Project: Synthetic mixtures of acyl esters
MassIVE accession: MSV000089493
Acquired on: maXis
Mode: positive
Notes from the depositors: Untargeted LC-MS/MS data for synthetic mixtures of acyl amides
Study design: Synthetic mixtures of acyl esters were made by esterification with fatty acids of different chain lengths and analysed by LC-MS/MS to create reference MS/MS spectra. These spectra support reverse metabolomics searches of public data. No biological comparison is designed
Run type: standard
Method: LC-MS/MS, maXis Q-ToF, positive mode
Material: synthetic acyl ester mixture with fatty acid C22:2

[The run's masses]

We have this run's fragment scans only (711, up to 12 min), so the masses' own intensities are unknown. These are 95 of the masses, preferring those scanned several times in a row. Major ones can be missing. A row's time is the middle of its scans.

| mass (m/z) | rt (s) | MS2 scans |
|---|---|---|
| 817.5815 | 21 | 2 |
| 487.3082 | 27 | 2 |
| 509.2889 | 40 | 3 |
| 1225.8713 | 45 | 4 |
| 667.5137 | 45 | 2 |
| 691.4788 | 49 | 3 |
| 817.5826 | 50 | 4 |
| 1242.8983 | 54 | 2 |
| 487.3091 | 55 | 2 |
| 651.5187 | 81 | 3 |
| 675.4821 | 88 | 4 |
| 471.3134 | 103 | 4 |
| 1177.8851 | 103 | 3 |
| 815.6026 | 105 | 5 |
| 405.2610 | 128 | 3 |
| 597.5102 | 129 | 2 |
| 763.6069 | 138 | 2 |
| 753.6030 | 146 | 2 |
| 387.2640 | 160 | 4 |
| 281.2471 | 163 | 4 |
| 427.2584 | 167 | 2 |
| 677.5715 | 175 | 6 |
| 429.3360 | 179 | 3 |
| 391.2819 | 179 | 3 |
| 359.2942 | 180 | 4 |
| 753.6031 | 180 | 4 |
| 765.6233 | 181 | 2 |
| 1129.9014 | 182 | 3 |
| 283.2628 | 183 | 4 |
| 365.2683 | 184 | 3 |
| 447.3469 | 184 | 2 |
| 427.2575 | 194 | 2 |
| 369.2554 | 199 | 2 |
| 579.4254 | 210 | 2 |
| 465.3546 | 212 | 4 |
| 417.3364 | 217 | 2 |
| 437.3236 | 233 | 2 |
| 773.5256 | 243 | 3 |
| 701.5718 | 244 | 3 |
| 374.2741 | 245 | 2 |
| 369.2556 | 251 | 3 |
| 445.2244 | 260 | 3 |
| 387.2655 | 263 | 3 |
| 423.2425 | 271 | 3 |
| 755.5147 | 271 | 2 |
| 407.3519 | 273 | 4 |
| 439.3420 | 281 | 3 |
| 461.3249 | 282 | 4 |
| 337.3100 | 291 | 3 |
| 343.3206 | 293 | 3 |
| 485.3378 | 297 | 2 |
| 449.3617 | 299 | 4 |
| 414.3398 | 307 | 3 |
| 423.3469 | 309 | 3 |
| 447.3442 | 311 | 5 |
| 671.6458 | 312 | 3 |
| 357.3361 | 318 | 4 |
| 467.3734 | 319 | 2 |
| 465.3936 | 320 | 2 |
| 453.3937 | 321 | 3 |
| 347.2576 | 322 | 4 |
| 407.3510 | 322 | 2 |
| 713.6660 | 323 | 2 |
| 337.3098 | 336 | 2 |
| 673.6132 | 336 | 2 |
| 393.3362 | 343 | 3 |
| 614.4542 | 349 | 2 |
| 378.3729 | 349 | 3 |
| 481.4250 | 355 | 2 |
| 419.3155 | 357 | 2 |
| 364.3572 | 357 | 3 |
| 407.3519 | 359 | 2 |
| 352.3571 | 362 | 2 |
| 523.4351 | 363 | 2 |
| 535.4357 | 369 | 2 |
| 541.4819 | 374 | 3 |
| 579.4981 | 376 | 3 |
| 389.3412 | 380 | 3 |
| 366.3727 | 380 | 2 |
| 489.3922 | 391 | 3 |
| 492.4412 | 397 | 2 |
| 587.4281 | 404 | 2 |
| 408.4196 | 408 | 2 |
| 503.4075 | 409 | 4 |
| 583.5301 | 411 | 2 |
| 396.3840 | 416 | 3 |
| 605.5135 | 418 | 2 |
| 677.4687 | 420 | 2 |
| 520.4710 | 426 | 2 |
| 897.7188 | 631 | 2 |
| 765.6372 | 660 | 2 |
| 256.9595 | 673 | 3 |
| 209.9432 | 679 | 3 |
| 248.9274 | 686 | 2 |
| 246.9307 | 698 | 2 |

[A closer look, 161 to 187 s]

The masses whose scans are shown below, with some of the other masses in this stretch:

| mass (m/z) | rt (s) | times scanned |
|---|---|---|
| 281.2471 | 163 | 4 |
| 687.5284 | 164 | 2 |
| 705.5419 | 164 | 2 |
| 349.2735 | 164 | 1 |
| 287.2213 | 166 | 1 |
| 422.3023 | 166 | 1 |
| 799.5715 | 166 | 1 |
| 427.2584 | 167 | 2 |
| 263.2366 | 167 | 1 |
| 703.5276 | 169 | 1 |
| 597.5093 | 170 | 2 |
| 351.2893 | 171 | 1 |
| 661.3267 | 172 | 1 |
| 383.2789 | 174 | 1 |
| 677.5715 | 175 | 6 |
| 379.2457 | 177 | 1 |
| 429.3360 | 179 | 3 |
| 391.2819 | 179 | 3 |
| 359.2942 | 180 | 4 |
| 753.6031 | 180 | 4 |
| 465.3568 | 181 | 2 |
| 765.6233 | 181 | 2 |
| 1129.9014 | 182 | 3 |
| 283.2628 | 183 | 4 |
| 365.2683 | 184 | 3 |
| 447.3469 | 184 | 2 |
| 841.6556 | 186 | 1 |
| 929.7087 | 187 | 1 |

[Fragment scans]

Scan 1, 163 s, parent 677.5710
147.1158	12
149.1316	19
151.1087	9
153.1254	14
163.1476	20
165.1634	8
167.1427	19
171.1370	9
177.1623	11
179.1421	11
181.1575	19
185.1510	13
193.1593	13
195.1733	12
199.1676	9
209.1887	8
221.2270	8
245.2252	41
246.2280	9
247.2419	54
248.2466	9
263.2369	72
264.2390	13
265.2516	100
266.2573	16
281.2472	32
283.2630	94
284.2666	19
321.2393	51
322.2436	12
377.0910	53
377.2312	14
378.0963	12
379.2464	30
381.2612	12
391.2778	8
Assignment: Low-mass fragments fit 167.1427 C11H19O+, 165.1634 C12H21+.

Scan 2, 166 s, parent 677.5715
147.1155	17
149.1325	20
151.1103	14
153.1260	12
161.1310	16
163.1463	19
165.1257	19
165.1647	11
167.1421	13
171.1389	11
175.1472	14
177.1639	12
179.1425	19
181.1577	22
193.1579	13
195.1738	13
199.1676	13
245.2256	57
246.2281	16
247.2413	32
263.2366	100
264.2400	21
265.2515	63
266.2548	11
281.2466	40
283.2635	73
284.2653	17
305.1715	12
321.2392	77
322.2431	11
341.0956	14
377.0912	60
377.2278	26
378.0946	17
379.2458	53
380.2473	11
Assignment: Unassigned.

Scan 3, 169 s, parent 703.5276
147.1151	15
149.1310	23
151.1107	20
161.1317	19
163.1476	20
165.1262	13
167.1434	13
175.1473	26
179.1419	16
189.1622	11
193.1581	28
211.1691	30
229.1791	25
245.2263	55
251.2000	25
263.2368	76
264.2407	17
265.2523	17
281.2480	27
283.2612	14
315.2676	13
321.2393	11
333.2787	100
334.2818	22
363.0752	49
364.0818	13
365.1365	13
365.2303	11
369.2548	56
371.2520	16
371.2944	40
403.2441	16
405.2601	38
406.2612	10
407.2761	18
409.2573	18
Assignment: Low-mass fragments fit 167.1434 C11H19O+.

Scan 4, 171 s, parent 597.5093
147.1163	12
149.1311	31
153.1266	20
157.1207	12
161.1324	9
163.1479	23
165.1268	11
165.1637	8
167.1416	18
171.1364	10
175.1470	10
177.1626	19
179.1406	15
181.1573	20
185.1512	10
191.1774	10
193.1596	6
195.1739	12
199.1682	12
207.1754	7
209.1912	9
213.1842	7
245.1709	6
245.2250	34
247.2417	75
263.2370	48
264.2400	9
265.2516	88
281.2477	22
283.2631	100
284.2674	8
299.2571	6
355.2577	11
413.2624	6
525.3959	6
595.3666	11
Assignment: The ion is C36H69O6+. (p = 0.99).
Assigned peaks:
165.1268 C11H17O+
165.1637 C12H21+
195.1739 C13H23O+
199.1682 C12H23O2+
213.1842 C13H25O2+
245.2250 C18H29+
247.2417 C18H31+
263.2370 C18H31O+
265.2516 C18H33O+
281.2477 C18H33O2+
283.2631 C18H35O2+
299.2571 C18H35O3+

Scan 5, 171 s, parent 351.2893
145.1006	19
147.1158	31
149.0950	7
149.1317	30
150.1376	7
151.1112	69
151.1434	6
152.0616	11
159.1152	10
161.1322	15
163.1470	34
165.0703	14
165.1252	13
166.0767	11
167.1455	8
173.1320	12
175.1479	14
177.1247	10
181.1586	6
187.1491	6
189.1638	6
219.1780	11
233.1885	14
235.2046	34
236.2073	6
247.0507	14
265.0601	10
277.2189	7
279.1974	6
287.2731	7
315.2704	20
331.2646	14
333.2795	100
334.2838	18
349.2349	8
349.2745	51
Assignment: The ion is C22H39O3+. (p = 1.00).
Assigned peaks:
149.0950 C10H13O+
173.1320 C13H17+
181.1586 C12H21O+
189.1638 C14H21+
233.1885 C16H25O+
235.2046 C16H27O+
287.2731 C21H35+ (loss of CH2O2 + H2O)

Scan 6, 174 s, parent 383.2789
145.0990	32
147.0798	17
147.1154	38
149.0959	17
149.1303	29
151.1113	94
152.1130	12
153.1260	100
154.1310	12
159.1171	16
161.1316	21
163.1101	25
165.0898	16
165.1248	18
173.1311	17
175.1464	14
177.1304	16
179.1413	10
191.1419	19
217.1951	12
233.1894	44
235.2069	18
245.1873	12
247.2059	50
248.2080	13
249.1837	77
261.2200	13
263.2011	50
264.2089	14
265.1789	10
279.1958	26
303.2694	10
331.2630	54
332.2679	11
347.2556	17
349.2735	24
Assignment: Ion formula probably C22H39O5+. (p = 0.87).
Assigned peaks:
147.0798 C10H11O+
149.0959 C10H13O+
159.1171 C12H15+
165.0898 C10H13O2+
191.1419 C13H19O+
217.1951 C16H25+
233.1894 C16H25O+
247.2059 C17H27O+
249.1837 C16H25O2+
261.2200 C18H29O+
263.2011 C17H27O2+
264.2089 C17H28O2+•
265.1789 C16H25O3+
279.1958 C17H27O3+

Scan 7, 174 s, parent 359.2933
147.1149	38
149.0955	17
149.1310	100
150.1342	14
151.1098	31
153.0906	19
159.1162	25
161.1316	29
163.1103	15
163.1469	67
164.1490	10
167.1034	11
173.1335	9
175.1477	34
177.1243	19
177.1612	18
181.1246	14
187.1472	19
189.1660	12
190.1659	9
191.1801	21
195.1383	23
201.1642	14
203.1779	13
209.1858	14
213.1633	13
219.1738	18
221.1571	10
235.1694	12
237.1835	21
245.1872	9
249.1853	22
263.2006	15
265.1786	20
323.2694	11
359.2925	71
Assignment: Low-mass fragments fit 159.1162 C12H15+.

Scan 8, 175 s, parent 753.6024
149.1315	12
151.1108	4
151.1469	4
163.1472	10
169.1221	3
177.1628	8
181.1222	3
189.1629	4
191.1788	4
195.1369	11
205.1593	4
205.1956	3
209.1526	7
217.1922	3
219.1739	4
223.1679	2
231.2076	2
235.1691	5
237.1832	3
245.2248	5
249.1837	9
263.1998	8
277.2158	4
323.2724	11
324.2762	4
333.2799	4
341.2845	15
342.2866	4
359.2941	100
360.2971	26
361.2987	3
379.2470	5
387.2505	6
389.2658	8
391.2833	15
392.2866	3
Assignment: The ion is C48H81O6+. (p = 1.00). Likely class: Steroids and steroid derivatives.
Assigned peaks:
191.1788 C14H23+
195.1369 C12H19O2+
209.1526 C13H21O2+
235.1691 C15H23O2+
245.2248 C18H29+
249.1837 C16H25O2+
263.1998 C17H27O2+
277.2158 C18H29O2+
323.2724 C24H35+
341.2845 C24H37O+
359.2941 C24H39O2+
379.2470 C22H35O5+
387.2505 C24H35O4+
391.2833 C24H39O4+

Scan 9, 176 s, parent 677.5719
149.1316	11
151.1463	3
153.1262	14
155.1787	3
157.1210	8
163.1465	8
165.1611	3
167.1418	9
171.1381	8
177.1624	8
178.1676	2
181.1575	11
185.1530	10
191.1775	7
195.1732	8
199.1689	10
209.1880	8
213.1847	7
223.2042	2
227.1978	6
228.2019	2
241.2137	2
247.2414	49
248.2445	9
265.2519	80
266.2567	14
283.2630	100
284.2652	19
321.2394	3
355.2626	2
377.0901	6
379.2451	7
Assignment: Ion formula probably C42H77O6+. A better scan would help confirm this. (p = 0.78).
Assigned peaks:
167.1418 C11H19O+
171.1381 C10H19O2+
181.1575 C12H21O+
185.1530 C11H21O2+
195.1732 C13H23O+
199.1689 C12H23O2+
213.1847 C13H25O2+
247.2414 C18H31+
265.2519 C18H33O+
283.2630 C18H35O2+

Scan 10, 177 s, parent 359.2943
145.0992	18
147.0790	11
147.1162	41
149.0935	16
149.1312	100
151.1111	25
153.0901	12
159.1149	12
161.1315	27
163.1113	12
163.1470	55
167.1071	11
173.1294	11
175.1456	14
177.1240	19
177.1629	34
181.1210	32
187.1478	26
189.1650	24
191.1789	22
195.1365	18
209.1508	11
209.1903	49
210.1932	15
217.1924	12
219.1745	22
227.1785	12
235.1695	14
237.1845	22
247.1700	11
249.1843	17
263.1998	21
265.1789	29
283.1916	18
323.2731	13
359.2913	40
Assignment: [M+H-H2O]+ of C24H40O3; a weak lead is Lithocholic acid, CC(CCC(=O)O)C1CCC2C3CCC4CC(O)CCC4(C)C3CCC12C or something close to it. (p = 0.66).
Assigned peaks:
153.0901 C9H13O2+
163.1113 C11H15O+
167.1071 C10H15O2+
181.1210 C11H17O2+
187.1478 C14H19+
191.1789 C14H23+
209.1903 C14H25O+
219.1745 C15H23O+
227.1785 C17H23+
235.1695 C15H23O2+
237.1845 C15H25O2+
249.1843 C16H25O2+
263.1998 C17H27O2+ (loss of C7H12)
323.2731 C24H35+ (loss of 2 H2O)
359.2913 C24H39O2+ precursor

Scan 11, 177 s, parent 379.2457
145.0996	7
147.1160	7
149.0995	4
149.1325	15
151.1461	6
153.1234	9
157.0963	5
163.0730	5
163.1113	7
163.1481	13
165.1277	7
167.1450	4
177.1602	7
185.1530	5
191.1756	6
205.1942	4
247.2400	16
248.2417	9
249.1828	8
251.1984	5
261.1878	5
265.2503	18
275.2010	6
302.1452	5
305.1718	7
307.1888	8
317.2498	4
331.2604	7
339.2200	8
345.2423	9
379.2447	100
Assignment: Low-mass fragments fit 165.1277 C11H17O+, 163.1113 C11H15O+.

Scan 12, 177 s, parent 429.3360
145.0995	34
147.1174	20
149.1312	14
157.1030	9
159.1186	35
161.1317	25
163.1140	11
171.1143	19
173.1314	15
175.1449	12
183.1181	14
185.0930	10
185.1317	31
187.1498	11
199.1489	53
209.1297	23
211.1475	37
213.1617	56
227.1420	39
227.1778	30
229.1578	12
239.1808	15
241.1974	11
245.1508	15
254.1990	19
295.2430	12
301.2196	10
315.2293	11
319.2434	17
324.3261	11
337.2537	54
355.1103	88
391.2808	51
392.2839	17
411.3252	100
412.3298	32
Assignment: The ion is C28H45O3+. A better scan would help confirm this.

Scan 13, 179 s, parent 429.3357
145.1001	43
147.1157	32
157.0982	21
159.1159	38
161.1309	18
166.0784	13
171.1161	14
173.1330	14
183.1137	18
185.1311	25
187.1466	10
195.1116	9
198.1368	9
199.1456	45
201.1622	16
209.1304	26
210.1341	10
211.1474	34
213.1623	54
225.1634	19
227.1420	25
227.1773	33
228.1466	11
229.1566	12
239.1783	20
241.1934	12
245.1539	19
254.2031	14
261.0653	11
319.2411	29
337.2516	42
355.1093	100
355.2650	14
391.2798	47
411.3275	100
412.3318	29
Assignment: The ion is C28H45O3+. A better scan would help confirm this.

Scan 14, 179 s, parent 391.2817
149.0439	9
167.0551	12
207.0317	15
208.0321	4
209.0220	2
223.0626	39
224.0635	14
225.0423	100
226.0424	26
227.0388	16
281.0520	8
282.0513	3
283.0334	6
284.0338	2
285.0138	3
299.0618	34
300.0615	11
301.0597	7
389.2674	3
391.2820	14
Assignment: Reads as siloxane background ion. (p = 0.95)

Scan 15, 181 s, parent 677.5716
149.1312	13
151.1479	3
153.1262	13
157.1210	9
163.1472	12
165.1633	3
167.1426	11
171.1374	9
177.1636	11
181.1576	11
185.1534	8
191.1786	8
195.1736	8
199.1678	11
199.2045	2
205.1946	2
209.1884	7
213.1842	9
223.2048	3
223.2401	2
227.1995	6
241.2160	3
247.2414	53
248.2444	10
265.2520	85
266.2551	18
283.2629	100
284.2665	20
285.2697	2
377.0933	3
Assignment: Ion formula probably C42H77O6+. A better scan would help confirm this. (p = 0.76).
Assigned peaks:
167.1426 C11H19O+
171.1374 C10H19O2+
181.1576 C12H21O+
185.1534 C11H21O2+
191.1786 C14H23+
195.1736 C13H23O+
213.1842 C13H25O2+
227.1995 C14H27O2+
247.2414 C18H31+
265.2520 C18H33O+
283.2629 C18H35O2+

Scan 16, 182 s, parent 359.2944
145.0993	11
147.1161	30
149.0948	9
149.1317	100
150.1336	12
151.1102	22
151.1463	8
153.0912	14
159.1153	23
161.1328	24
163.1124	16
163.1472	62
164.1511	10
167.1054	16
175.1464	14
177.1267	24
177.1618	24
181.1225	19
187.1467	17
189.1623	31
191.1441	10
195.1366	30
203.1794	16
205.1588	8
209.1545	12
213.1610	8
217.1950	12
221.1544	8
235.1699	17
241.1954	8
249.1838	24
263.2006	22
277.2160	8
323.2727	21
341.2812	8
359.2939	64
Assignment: [M+H-H2O]+ of C24H40O3; a weak lead is Lithocholic acid, CC(CCC(=O)O)C1CCC2C3CCC4CC(O)CCC4(C)C3CCC12C or something close to it. (p = 0.68).
Assigned peaks:
153.0912 C9H13O2+
163.1124 C11H15O+
167.1054 C10H15O2+
177.1267 C12H17O+
181.1225 C11H17O2+
195.1366 C12H19O2+
203.1794 C15H23+
205.1588 C14H21O+
217.1950 C16H25+
235.1699 C15H23O2+
241.1954 C18H25+
249.1838 C16H25O2+
263.2006 C17H27O2+ (loss of C7H12)
277.2160 C18H29O2+ (loss of C6H10)
323.2727 C24H35+ (loss of 2 H2O)
359.2939 C24H39O2+ precursor

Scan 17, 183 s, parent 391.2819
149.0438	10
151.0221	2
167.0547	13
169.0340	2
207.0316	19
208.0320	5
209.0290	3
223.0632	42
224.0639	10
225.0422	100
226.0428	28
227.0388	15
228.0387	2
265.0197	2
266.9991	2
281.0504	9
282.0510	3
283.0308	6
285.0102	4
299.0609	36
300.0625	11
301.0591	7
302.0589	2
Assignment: Reads as siloxane background ion. (p = 0.95)

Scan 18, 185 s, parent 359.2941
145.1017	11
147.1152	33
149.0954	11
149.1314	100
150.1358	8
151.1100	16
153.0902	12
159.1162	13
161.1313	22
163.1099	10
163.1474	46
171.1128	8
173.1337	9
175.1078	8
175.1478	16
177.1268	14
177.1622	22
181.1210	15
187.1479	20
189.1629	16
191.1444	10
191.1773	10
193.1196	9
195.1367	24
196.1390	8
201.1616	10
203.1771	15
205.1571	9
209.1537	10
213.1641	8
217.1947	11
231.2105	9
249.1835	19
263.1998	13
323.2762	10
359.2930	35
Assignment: [M+H-H2O]+ of C24H40O3; a weak lead is Lithocholic acid, CC(CCC(=O)O)C1CCC2C3CCC4CC(O)CCC4(C)C3CCC12C or something close to it. (p = 0.68).
Assigned peaks:
149.0954 C10H13O+
153.0902 C9H13O2+
159.1162 C12H15+
177.1268 C12H17O+
181.1210 C11H17O2+
187.1479 C14H19+
189.1629 C14H21+
195.1367 C12H19O2+
209.1537 C13H21O2+
213.1641 C16H21+
217.1947 C16H25+
231.2105 C17H27+
249.1835 C16H25O2+
263.1998 C17H27O2+ (loss of C7H12)
359.2930 C24H39O2+ precursor

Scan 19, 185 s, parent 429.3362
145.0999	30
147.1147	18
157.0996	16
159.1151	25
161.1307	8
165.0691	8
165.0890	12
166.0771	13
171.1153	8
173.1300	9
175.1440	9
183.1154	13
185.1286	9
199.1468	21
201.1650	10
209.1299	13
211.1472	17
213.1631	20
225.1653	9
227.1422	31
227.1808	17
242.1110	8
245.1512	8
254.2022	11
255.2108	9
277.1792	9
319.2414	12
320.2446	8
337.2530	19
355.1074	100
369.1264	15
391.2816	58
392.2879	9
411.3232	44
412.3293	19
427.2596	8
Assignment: The ion is C28H45O3+. A better scan would help confirm this. Much of the strong signal is not assigned to this ion.

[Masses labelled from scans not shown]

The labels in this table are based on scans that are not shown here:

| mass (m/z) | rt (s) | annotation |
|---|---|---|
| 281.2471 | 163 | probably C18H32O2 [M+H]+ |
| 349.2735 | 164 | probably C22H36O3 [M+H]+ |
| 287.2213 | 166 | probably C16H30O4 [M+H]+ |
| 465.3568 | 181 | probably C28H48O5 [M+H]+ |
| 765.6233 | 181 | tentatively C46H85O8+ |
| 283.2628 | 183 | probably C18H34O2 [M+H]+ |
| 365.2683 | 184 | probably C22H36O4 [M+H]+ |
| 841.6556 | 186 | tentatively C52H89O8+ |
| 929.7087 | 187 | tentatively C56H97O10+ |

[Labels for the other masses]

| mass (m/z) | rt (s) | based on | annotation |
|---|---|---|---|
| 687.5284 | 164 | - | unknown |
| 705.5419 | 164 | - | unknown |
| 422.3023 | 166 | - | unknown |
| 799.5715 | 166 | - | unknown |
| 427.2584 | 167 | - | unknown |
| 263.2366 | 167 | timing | probably [M+H-H2O]+ of the molecule that gives 281.2471 (C18H32O2) |
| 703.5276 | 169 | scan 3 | unknown |
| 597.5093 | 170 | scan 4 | C36H69O6+ |
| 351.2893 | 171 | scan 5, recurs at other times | C22H39O3+ (perhaps background, or a peak's tail) |
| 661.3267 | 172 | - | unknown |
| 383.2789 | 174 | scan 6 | tentatively C22H39O5+ |
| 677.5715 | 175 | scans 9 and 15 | tentatively C42H77O6+ |
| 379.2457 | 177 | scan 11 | unknown |
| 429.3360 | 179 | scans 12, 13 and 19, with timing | probably [M+H-2H2O]+ of the molecule that gives 465.3568 (C28H48O5) |
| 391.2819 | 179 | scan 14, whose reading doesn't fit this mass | unknown |
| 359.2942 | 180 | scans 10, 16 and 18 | tentatively Lithocholic acid or an isomer, C24H40O3 [M+H-H2O]+ |
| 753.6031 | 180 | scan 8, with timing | probably [2M+H]+ of the molecule that gives 359.2942 (tentatively Lithocholic acid or an isomer) |
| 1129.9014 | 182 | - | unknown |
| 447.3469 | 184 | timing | probably [M+H-H2O]+ of the molecule that gives 465.3568 (C28H48O5) |

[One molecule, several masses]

- At 163 s, 2 masses probably come from one molecule, C18H32O2: 281.2471 [M+H]+ and 263.2366 [M+H-H2O]+.
- At 180 s, 2 masses probably come from one molecule, tentatively Lithocholic acid or an isomer (C24H40O3): 359.2942 [M+H-H2O]+ and 753.6031 [2M+H]+.
- At 181 s, 3 masses probably come from one molecule, C28H48O5: 465.3568 [M+H]+, 447.3469 [M+H-H2O]+ and 429.3360 [M+H-2H2O]+.